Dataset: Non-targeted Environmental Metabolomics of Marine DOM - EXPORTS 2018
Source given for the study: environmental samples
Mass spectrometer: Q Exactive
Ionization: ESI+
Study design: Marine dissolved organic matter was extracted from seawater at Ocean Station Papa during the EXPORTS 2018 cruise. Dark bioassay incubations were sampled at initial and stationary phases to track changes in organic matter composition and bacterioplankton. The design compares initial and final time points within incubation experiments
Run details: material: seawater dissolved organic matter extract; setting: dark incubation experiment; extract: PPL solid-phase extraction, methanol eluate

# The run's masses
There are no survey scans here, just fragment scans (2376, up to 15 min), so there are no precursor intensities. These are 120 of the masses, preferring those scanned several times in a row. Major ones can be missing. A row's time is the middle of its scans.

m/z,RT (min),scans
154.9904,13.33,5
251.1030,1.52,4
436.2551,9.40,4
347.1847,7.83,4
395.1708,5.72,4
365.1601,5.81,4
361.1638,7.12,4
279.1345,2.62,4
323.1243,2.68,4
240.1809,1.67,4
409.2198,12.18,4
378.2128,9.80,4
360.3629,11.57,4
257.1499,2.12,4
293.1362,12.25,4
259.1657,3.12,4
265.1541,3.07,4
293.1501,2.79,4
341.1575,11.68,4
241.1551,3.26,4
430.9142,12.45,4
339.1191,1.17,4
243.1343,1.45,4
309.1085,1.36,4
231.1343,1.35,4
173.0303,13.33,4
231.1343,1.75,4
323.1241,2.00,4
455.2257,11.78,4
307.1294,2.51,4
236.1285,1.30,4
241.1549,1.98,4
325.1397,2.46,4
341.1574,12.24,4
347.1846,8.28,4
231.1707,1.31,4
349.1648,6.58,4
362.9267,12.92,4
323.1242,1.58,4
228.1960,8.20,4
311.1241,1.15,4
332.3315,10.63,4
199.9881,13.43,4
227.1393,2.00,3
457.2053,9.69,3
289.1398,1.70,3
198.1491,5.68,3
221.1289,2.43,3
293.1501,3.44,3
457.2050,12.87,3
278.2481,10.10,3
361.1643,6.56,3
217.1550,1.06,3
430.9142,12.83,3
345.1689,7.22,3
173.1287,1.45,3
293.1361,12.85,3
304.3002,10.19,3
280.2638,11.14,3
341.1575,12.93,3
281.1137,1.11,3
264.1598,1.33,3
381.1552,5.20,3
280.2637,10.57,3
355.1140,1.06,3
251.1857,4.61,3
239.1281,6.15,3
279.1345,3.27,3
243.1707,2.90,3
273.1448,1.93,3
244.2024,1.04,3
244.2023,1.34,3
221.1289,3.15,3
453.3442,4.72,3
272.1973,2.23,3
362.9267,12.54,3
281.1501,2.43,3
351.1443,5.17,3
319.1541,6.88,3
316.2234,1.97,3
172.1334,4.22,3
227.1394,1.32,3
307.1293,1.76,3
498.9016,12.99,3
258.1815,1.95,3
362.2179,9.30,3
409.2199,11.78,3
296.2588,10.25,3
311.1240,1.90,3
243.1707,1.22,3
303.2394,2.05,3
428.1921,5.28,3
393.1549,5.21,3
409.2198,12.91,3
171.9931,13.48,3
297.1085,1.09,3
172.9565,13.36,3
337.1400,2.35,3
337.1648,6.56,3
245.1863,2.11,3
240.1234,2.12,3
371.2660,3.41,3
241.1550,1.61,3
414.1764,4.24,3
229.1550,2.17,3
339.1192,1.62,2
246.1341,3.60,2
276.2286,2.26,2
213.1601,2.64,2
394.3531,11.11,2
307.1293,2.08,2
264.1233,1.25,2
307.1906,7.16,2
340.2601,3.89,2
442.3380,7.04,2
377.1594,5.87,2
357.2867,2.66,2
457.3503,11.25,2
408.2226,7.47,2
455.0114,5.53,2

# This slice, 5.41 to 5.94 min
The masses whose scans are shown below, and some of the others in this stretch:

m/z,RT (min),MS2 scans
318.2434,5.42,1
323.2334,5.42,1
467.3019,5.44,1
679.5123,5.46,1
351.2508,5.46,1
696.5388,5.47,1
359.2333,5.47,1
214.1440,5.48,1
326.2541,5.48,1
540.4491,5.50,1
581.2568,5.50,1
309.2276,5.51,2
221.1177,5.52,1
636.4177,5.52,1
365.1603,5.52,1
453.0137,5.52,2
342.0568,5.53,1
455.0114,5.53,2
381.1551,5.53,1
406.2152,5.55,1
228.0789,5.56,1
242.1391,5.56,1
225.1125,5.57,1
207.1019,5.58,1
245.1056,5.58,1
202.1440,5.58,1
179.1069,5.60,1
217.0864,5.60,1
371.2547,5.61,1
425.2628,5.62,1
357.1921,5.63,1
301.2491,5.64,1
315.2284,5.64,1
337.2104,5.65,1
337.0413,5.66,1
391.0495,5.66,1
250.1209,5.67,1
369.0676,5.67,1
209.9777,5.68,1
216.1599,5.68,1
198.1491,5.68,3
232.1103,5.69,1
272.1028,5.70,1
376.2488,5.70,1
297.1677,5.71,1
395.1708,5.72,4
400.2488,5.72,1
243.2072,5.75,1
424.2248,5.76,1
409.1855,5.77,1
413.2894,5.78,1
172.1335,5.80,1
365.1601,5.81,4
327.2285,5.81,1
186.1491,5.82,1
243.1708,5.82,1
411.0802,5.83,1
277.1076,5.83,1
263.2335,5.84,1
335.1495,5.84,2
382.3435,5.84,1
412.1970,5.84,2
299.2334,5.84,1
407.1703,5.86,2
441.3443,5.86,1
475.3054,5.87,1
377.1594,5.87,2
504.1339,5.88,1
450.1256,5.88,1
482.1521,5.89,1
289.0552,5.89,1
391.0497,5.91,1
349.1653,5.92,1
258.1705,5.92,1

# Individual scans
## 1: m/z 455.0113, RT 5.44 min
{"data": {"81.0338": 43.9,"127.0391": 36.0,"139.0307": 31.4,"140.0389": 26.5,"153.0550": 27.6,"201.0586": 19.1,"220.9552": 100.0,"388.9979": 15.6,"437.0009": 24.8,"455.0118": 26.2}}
Mass differences fit H2O to 437.0009. Fragments with one fitting formula: 153.0550 C8H9O3+, 127.0391 C6H7O3+, 81.0338 C5H5O+.

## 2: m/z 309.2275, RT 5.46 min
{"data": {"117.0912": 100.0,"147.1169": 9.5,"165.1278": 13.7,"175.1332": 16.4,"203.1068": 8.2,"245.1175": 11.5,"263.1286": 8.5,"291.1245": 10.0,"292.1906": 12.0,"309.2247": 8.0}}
Likely formula C15H32O6 ([M+H]+, ion C15H33O6+). Confidence 0.98. Likely class: Organooxygen compounds.
Fragment ions: 309.2247 C15H33O6+ (precursor); 175.1332 C9H19O3+; 165.1278 C11H17O+; 147.1169 C11H15+; 117.0912 C6H13O2+

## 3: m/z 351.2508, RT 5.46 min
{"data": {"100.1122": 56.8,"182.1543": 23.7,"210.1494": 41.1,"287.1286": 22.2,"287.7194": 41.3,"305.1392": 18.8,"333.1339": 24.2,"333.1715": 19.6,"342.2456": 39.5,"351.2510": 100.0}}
Fragments with one fitting formula: 100.1122 C6H14N+.

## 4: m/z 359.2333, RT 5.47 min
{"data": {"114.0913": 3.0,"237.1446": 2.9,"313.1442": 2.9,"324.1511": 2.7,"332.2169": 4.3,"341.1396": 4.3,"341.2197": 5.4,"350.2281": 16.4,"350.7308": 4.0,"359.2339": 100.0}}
Fragments with one fitting formula: 114.0913 C6H12NO+.

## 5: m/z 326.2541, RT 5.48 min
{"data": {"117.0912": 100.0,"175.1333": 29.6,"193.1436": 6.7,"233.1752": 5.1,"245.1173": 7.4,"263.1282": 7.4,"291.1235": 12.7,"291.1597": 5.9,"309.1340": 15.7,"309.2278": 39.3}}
Elutes with scan 2, and the two masses fit one molecule, C15H32O6, as [M+H]+ there and [M+NH4]+ here. The ion is then C15H36NO6+.
Fragment ions: 309.2278 C15H33O6+; 233.1752 C12H25O4+; 193.1436 C9H21O4+; 175.1333 C9H19O3+; 117.0912 C6H13O2+

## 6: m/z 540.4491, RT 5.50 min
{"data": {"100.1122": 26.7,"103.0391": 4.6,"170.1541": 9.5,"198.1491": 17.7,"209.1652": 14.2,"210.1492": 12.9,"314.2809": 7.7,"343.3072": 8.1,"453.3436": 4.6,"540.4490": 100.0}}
Likely formula C29H57N5O4 ([M+H]+, ion C29H58N5O4+). Confidence 0.95.
Fragment ions: 540.4490 C29H58N5O4+ (precursor); 453.3436 C24H45N4O4+; 343.3072 C18H39N4O2+; 314.2809 C17H36N3O2+; 210.1492 C12H20NO2+; 209.1652 C12H21N2O+; 198.1491 C11H20NO2+; 170.1541 C10H20NO+; 103.0391 C4H7O3+; 100.1122 C6H14N+

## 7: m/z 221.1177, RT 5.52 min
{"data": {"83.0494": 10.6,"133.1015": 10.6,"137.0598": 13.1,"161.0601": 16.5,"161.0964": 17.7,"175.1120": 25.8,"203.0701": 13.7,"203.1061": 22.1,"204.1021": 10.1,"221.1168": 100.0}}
Composition C13H17O3+; not identified further. Confidence 1.00.
Fragment ions: 221.1168 C13H17O3+ (precursor); 203.1061 C13H15O2+; 175.1120 C12H15O+; 161.0964 C11H13O+; 161.0601 C10H9O2+; 137.0598 C8H9O2+; 133.1015 C10H13+; 83.0494 C5H7O+

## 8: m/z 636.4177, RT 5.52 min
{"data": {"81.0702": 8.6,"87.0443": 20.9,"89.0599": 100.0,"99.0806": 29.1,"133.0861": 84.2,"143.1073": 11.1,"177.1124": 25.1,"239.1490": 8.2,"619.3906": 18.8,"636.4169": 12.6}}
Likely formula C28H58O14 ([M+NH4]+, ion C28H62NO14+). Confidence 0.98.
Fragment ions: 636.4169 C28H62NO14+ (precursor); 619.3906 C28H59O14+; 239.1490 C10H23O6+; 177.1124 C8H17O4+; 143.1073 C8H15O2+; 133.0861 C6H13O3+; 99.0806 C6H11O+; 89.0599 C4H9O2+; 87.0443 C4H7O2+; 81.0702 C6H9+

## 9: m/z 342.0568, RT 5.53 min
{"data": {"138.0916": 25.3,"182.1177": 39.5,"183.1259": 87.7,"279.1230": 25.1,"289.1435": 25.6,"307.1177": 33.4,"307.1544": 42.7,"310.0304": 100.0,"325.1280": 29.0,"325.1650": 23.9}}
Mass differences fit CH4O to 310.0304. Fragments with one fitting formula: 138.0916 C8H12NO+.

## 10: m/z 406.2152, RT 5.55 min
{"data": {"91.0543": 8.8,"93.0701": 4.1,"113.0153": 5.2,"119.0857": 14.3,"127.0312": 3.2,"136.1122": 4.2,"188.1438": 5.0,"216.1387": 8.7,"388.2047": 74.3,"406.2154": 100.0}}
Likely formula C23H32ClNO3 ([M+H]+, ion C23H33ClNO3+). Confidence 0.91.
Possible structures for C23H32ClNO3 [M+H]+ (probability): 19% halichlorine, CC1C=CC(O)C=C(Cl)CCOC(=O)C2=CCC3CCCC4(CCCC14)N3C2; 81% not listed
Fragment ions: 406.2154 C23H33ClNO3+ (precursor); 388.2047 C23H31ClNO2+; 216.1387 C14H18NO+; 188.1438 C13H18N+; 136.1122 C9H14N+; 127.0312 C7H8Cl+; 119.0857 C9H11+; 113.0153 C6H6Cl+; 93.0701 C7H9+; 91.0543 C7H7+

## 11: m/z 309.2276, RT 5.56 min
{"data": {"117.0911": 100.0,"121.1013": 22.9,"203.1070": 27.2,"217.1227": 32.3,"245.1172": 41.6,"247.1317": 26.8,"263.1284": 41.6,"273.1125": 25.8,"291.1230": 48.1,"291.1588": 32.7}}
Likely formula C15H32O6 ([M+H]+, ion C15H33O6+). Much of the strong signal is not assigned to this ion.

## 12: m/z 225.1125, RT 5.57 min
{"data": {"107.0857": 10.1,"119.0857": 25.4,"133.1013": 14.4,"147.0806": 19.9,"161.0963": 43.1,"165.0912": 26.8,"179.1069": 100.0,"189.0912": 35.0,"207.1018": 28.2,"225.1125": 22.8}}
Composition C12H17O4+; not identified further. Confidence 1.00.
Fragment ions: 225.1125 C12H17O4+ (precursor); 207.1018 C12H15O3+; 189.0912 C12H13O2+; 179.1069 C11H15O2+; 165.0912 C10H13O2+; 161.0963 C11H13O+; 147.0806 C10H11O+; 133.1013 C10H13+; 119.0857 C9H11+; 107.0857 C8H11+

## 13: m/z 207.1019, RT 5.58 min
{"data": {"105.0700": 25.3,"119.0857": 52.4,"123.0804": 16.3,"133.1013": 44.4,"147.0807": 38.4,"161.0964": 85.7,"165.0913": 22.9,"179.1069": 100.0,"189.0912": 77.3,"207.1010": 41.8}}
Level 3: related to the [M+H]+ ion of Terrecyclic Acid, C=C1C(=O)CC2C3CCC(C(=O)O)C12CC3(C)C, with -C3H6 (-42.0470 Da). Ion C12H15O3+, neutral C12H14O3. The scaffold is a hypothesis.
Fragment ions: 207.1010 C12H15O3+ (precursor); 189.0912 C12H13O2+; 179.1069 C11H15O2+; 165.0913 C10H13O2+; 161.0964 C11H13O+; 147.0807 C10H11O+; 133.1013 C10H13+; 119.0857 C9H11+; 105.0700 C8H9+

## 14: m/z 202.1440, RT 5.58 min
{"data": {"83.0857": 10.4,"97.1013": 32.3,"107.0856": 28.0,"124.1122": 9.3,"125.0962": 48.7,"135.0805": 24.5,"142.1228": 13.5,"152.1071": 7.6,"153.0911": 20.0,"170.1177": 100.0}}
Composition C10H20NO3+; not identified further. Confidence 1.00. Likely class: Fatty Acyls.
Fragment ions: 170.1177 C9H16NO2+; 153.0911 C9H13O2+; 152.1071 C9H14NO+; 142.1228 C8H16NO+; 135.0805 C9H11O+; 125.0962 C8H13O+; 124.1122 C8H14N+; 107.0856 C8H11+; 97.1013 C7H13+; 83.0857 C6H11+

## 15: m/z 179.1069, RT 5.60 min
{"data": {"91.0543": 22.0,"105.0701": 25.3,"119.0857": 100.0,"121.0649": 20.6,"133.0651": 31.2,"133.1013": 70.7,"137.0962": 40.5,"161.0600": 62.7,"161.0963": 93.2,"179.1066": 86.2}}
Composition C11H15O2+; not identified further. Confidence 1.00.
Fragment ions: 179.1066 C11H15O2+ (precursor); 161.0963 C11H13O+; 137.0962 C9H13O+; 133.1013 C10H13+; 133.0651 C9H9O+; 121.0649 C8H9O+; 119.0857 C9H11+; 105.0701 C8H9+; 91.0543 C7H7+

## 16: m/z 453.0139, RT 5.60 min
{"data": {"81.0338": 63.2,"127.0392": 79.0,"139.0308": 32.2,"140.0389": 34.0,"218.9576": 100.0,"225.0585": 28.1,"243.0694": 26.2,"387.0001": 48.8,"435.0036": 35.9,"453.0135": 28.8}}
Mass differences fit H2O to 435.0036. Fragments with one fitting formula: 127.0392 C6H7O3+, 81.0338 C5H5O+.

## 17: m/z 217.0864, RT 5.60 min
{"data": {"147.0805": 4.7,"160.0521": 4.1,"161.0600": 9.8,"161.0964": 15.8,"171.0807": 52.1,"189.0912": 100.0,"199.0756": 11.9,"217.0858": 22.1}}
Composition C13H13O3+; not identified further. Confidence 1.00.
Fragment ions: 217.0858 C13H13O3+ (precursor); 199.0756 C13H11O2+; 189.0912 C12H13O2+; 171.0807 C12H11O+; 161.0964 C11H13O+; 161.0600 C10H9O2+; 147.0805 C10H11O+

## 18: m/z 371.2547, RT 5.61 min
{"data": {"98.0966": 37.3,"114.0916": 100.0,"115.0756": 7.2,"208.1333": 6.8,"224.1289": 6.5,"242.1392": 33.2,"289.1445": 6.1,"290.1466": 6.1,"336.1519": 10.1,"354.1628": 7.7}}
Ranked ion formulas (unconfirmed): C19H35N2O5+, score 0.45. Fragments with one fitting formula: 115.0756 C6H11O2+, 114.0916 C6H12NO+, 98.0966 C6H12N+.

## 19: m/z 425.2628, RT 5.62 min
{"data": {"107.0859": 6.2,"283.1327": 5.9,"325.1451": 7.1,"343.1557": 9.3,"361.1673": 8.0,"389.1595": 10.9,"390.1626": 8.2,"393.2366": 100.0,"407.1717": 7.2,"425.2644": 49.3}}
Likely formula C10H19NO3 ([2M+Na]+, ion C20H38N2NaO6+). Confidence 0.90. Likely class: Fatty Acyls. Another ion of the same compound would help confirm this.
Fragment ions: 425.2644 C20H38N2NaO6+ (precursor); 393.2366 C19H34N2NaO5+; 107.0859 C8H11+

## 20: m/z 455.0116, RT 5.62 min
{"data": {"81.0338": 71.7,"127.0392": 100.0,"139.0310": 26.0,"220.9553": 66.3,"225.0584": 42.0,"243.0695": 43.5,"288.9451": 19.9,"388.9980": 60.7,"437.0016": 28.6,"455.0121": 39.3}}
Mass differences fit H2O to 437.0016. Fragments with one fitting formula: 127.0392 C6H7O3+, 81.0338 C5H5O+.

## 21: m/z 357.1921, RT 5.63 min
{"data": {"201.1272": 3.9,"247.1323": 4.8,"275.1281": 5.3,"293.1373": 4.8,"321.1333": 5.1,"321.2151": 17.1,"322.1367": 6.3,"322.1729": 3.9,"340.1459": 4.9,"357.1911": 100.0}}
Mass differences fit HCl to 321.2151.

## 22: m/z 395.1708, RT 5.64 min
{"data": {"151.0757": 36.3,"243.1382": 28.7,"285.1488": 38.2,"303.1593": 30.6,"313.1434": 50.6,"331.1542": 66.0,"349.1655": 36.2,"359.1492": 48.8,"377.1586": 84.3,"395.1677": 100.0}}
Mass differences fit 2 H2O to 359.1492, CH2O2 to 349.1655, CH2O2 + H2O to 331.1542. Fragments with one fitting formula: 151.0757 C9H11O2+.

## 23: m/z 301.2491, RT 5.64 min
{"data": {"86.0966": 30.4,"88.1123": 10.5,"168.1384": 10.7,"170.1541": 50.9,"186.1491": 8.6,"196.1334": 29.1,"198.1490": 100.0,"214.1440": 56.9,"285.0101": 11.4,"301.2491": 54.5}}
Likely formula C16H32N2O3 ([M+H]+, ion C16H33N2O3+). Confidence 0.99.
Possible structures for C16H32N2O3 [M+H]+ (probability): 18% CCCCCNC(=O)CCCCC(=O)NCCCCCO (in silico); 82% not listed
Fragment ions: 301.2491 C16H33N2O3+ (precursor); 214.1440 C11H20NO3+; 198.1490 C11H20NO2+; 186.1491 C10H20NO2+; 170.1541 C10H20NO+; 168.1384 C10H18NO+; 88.1123 C5H14N+; 86.0966 C5H12N+

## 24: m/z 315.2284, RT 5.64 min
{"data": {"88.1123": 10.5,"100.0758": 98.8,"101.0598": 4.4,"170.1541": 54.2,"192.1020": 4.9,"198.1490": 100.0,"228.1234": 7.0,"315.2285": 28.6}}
Likely formula C16H30N2O4 ([M+H]+, ion C16H31N2O4+). Confidence 0.98.
Possible structures for C16H30N2O4 [M+H]+ (probability): 11% CCCCCNC(=O)CCCCC(=O)NCCCCC(=O)O (in silico); 89% not listed
Fragment ions: 315.2285 C16H31N2O4+ (precursor); 228.1234 C11H18NO4+; 198.1490 C11H20NO2+; 170.1541 C10H20NO+; 101.0598 C5H9O2+; 100.0758 C5H10NO+; 88.1123 C5H14N+

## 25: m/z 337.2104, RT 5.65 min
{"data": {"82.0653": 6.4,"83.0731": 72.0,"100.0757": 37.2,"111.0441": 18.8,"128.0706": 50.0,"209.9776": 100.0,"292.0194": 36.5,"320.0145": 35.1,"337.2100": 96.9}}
Comes out with scan 24, and together they fit one molecule, C16H30N2O4, as [M+H]+ there and [M+Na]+ here. So this ion is probably C16H30N2NaO4+.
Fragment ions: 337.2100 C16H30N2NaO4+ (precursor); 128.0706 C6H10NO2+; 111.0441 C6H7O2+; 100.0757 C5H10NO+; 82.0653 C5H8N+

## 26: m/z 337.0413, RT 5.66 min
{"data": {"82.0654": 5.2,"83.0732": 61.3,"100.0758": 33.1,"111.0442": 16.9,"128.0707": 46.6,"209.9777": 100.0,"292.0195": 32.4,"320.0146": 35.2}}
Ranked ion formulas (unconfirmed): C15H14ClN2O3S+, score 0.63; C8H15N2NaO9P+, score 0.33. If right, neutral C15H13ClN2O3S, [M+H]+. If C15H14ClN2O3S+: peaks explained: 320.0146 C15H11ClNO3S+, 292.0195 C14H11ClNO2S+, 209.9777 C9H5ClNOS+, 128.0707 C6H10NO2+, 111.0442 C6H7O2+, 100.0758 C5H10NO+, 82.0654 C5H8N+. Mass differences fit NH3 to 320.0146, CH3NO to 292.0195.

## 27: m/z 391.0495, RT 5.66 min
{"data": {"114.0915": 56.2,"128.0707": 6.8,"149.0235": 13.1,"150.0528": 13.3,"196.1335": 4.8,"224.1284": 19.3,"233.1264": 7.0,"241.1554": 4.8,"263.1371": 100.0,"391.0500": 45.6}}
Fragments with one fitting formula: 128.0707 C6H10NO2+, 114.0915 C6H12NO+.

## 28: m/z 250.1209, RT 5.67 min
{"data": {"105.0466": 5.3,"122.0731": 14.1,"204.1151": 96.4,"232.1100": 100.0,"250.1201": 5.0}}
Likely formula C11H20ClNO3 ([M+H]+, ion C11H21ClNO3+). Confidence 0.97. Likely class: Fatty Acyls.
Possible structures for C11H20ClNO3 [M+H]+ (probability): 21% O=C(O)CCCCC(=O)NCCCCCCl (in silico); 79% not listed
Fragment ions: 250.1201 C11H21ClNO3+ (precursor); 232.1100 C11H19ClNO2+; 204.1151 C10H19ClNO+; 122.0731 C5H13ClN+; 105.0466 C5H10Cl+

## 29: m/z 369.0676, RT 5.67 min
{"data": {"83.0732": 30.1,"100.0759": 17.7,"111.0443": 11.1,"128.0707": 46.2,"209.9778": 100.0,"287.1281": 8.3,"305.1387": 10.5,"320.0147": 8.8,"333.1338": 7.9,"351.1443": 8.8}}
Ranked ion formulas (unconfirmed): C16H18ClN2O4S+, score 0.38. Fragments with one fitting formula: 128.0707 C6H10NO2+, 111.0443 C6H7O2+, 100.0759 C5H10NO+.

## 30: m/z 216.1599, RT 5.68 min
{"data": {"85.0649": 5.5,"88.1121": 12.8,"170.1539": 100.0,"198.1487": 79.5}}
Likely formula C11H21NO3 ([M+H]+, ion C11H22NO3+). Confidence 1.00. Likely class: Fatty Acyls.
Possible structures for C11H21NO3 [M+H]+ (probability): 39% 6-oxo-6-(pentylamino)hexanoic acid, CCCCCNC(=O)CCCCC(=O)O; 19% 6-(3-methylbutylamino)-6-oxohexanoic acid, CC(C)CCNC(=O)CCCCC(=O)O; 9% 6-(2-methylbutylamino)-6-oxohexanoic acid, CCC(C)CNC(=O)CCCCC(=O)O; 33% not listed
Fragment ions: 198.1487 C11H20NO2+; 170.1539 C10H20NO+; 88.1121 C5H14N+; 85.0649 C5H9O+

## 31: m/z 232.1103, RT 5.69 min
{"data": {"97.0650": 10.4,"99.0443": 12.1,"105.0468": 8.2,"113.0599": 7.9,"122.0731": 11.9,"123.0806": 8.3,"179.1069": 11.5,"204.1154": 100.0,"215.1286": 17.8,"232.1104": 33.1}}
Appears at about the same time as scan 28, and the two masses fit one molecule, C11H20ClNO3, as [M+H]+ there and [M+H-H2O]+ here. The ion is then C11H19ClNO2+.
Fragment ions: 232.1104 C11H19ClNO2+ (precursor); 204.1154 C10H19ClNO+; 122.0731 C5H13ClN+; 113.0599 C6H9O2+; 105.0468 C5H10Cl+; 99.0443 C5H7O2+; 97.0650 C6H9O+

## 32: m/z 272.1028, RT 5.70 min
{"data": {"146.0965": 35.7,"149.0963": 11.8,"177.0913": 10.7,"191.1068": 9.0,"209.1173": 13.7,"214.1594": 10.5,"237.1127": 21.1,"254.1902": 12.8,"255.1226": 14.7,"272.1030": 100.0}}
Elutes with scan 28, and together they fit one molecule, C11H20ClNO3, as [M+H]+ there and [M+Na]+ here. The ion is then C11H20ClNNaO3+.
Fragment ions: 272.1030 C11H20ClNNaO3+ (precursor); 149.0963 C10H13O+; 146.0965 C10H12N+

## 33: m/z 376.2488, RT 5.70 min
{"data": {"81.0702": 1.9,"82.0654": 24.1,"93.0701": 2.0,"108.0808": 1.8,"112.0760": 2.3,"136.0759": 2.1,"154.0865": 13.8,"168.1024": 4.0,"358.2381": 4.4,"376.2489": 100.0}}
Composition C22H34NO4+; not identified further. Confidence 1.00.
Fragment ions: 376.2489 C22H34NO4+ (precursor); 358.2381 C22H32NO3+; 168.1024 C9H14NO2+; 154.0865 C8H12NO2+; 136.0759 C8H10NO+; 112.0760 C6H10NO+; 108.0808 C7H10N+; 93.0701 C7H9+; 82.0654 C5H8N+; 81.0702 C6H9+

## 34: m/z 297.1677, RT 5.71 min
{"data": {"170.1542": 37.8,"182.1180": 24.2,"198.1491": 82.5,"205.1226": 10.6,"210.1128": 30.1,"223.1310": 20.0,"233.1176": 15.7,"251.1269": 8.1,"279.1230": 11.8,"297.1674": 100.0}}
Composition C14H26NaO5+; not identified further. A better scan would help confirm this. Much of the strong signal is not assigned to this ion.

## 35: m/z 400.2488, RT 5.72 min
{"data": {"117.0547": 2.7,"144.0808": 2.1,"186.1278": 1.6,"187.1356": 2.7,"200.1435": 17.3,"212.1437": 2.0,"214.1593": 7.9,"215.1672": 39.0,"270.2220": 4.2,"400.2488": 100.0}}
Ion formula probably C24H34NO4+. Confidence 0.77.
Fragment ions: 400.2488 C24H34NO4+ (precursor); 270.2220 C19H28N+; 215.1672 C15H21N+•; 214.1593 C15H20N+; 212.1437 C15H18N+; 200.1435 C14H18N+; 186.1278 C13H16N+; 144.0808 C10H10N+; 117.0547 C5H9O3+

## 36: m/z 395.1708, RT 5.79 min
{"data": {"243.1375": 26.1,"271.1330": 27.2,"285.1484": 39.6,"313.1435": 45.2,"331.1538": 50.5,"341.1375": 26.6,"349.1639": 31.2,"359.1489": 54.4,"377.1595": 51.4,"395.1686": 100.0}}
Composition C20H27O8+; not identified further. Confidence 1.00.
Fragment ions: 395.1686 C20H27O8+ (precursor); 377.1595 C20H25O7+; 359.1489 C20H23O6+; 349.1639 C19H25O6+; 331.1538 C19H23O5+; 313.1435 C19H21O4+; 285.1484 C18H21O3+; 271.1330 C17H19O3+; 243.1375 C16H19O2+

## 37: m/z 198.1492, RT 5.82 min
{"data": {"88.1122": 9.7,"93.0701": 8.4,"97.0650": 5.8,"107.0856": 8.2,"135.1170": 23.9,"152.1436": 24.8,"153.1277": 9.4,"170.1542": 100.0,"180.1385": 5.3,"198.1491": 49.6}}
Appears at about the same time as scan 30, and together they fit one molecule, C11H21NO3, as [M+H]+ there and [M+H-H2O]+ here. So this ion is probably C11H20NO2+.
Fragment ions: 198.1491 C11H20NO2+ (precursor); 180.1385 C11H18NO+; 170.1542 C10H20NO+; 153.1277 C10H17O+; 152.1436 C10H18N+; 135.1170 C10H15+; 107.0856 C8H11+; 97.0650 C6H9O+; 93.0701 C7H9+; 88.1122 C5H14N+

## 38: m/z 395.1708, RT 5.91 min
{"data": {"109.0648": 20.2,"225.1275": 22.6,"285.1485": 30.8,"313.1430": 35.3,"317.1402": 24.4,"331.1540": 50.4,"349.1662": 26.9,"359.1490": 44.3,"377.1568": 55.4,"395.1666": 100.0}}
Mass differences fit 2 H2O to 359.1490, CH2O2 to 349.1662, CH2O2 + H2O to 331.1540. Fragments with one fitting formula: 109.0648 C7H9O+.

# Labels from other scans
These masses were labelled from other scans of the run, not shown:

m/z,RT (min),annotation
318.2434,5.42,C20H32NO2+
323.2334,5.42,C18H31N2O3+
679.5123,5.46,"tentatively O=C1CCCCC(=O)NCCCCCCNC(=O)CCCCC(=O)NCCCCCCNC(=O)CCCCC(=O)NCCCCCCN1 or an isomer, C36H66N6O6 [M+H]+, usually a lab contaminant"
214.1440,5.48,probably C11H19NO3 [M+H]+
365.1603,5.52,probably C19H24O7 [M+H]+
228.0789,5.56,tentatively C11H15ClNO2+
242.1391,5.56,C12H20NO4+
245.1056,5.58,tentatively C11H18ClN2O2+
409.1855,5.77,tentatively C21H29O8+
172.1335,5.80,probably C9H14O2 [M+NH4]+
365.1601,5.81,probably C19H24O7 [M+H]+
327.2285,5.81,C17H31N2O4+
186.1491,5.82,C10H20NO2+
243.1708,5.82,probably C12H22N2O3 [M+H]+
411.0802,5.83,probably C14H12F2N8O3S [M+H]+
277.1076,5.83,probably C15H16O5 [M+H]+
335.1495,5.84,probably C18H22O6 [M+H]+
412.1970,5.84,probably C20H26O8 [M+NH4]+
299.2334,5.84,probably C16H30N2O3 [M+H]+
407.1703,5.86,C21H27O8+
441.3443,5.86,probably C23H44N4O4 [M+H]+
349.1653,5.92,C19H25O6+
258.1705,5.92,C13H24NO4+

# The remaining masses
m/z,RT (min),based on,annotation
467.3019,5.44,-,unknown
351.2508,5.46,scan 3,unknown
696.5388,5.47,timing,"probably [M+NH4]+ of the molecule that gives 679.5123 (C36H66N6O6), usually a lab contaminant"
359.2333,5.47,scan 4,unknown
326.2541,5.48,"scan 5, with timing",probably [M+NH4]+ of the molecule that gives 309.2276 (C15H32O6)
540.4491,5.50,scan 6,probably C29H57N5O4 [M+H]+
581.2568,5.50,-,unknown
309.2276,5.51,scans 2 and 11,probably C15H32O6 [M+H]+
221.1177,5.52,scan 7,C13H17O3+
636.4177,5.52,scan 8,probably C28H58O14 [M+NH4]+
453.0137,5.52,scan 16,unknown
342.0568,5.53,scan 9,unknown
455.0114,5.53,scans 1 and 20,unknown
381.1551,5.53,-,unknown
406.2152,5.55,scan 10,probably C23H32ClNO3 [M+H]+
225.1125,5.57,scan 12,C12H17O4+
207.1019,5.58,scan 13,probably C12H14O3 [M+H]+
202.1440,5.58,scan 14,C10H20NO3+
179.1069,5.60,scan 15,C11H15O2+
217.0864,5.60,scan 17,C13H13O3+
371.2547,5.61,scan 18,unknown
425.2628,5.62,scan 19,probably C10H19NO3 [2M+Na]+
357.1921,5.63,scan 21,unknown
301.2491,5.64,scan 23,probably C16H32N2O3 [M+H]+
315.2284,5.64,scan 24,probably C16H30N2O4 [M+H]+
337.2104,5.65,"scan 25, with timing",probably [M+Na]+ of the molecule that gives 315.2284 (C16H30N2O4)
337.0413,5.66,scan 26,unknown
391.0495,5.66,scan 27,unknown
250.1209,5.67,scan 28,probably C11H20ClNO3 [M+H]+
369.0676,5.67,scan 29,unknown
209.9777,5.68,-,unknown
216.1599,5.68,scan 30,probably C11H21NO3 [M+H]+
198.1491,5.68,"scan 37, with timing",probably [M+H-H2O]+ of the molecule that gives 216.1599 (C11H21NO3)
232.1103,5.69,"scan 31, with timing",probably [M+H-H2O]+ of the molecule that gives 250.1209 (C11H20ClNO3)
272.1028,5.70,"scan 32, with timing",probably [M+Na]+ of the molecule that gives 250.1209 (C11H20ClNO3)
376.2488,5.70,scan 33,C22H34NO4+
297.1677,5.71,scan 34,probably C14H26NaO5+ (the spectrum may be mixed)
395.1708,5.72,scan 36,C20H27O8+
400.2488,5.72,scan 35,tentatively C24H34NO4+
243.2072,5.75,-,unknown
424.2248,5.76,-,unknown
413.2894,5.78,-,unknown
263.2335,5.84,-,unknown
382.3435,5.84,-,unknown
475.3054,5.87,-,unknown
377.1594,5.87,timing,probably [M+H-H2O]+ of the molecule that gives 412.1970 (C20H26O8)
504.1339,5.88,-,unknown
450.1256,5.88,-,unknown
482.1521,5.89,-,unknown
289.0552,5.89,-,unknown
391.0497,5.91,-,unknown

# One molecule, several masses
- At 5.46 min, 2 masses probably come from one molecule, tentatively O=C1CCCCC(=O)NCCCCCCNC(=O)CCCCC(=O)NCCCCCCNC(=O)CCCCC(=O)NCCCCCCN1 or an isomer (C36H66N6O6), usually a lab contaminant: 679.5123 [M+H]+ and 696.5388 [M+NH4]+.
- At 5.51 min, 2 masses probably come from one molecule, C15H32O6: 309.2276 [M+H]+ and 326.2541 [M+NH4]+.
- At 5.64 min, 2 masses probably come from one molecule, C16H30N2O4: 315.2284 [M+H]+ and 337.2104 [M+Na]+.
- At 5.67 min, 3 masses probably come from one molecule, C11H20ClNO3: 250.1209 [M+H]+, 272.1028 [M+Na]+ and 232.1103 [M+H-H2O]+.
- At 5.68 min, 2 masses probably come from one molecule, C11H21NO3: 216.1599 [M+H]+ and 198.1491 [M+H-H2O]+.
- At 5.84 min, 2 masses probably come from one molecule, C20H26O8: 412.1970 [M+NH4]+ and 377.1594 [M+H-H2O]+.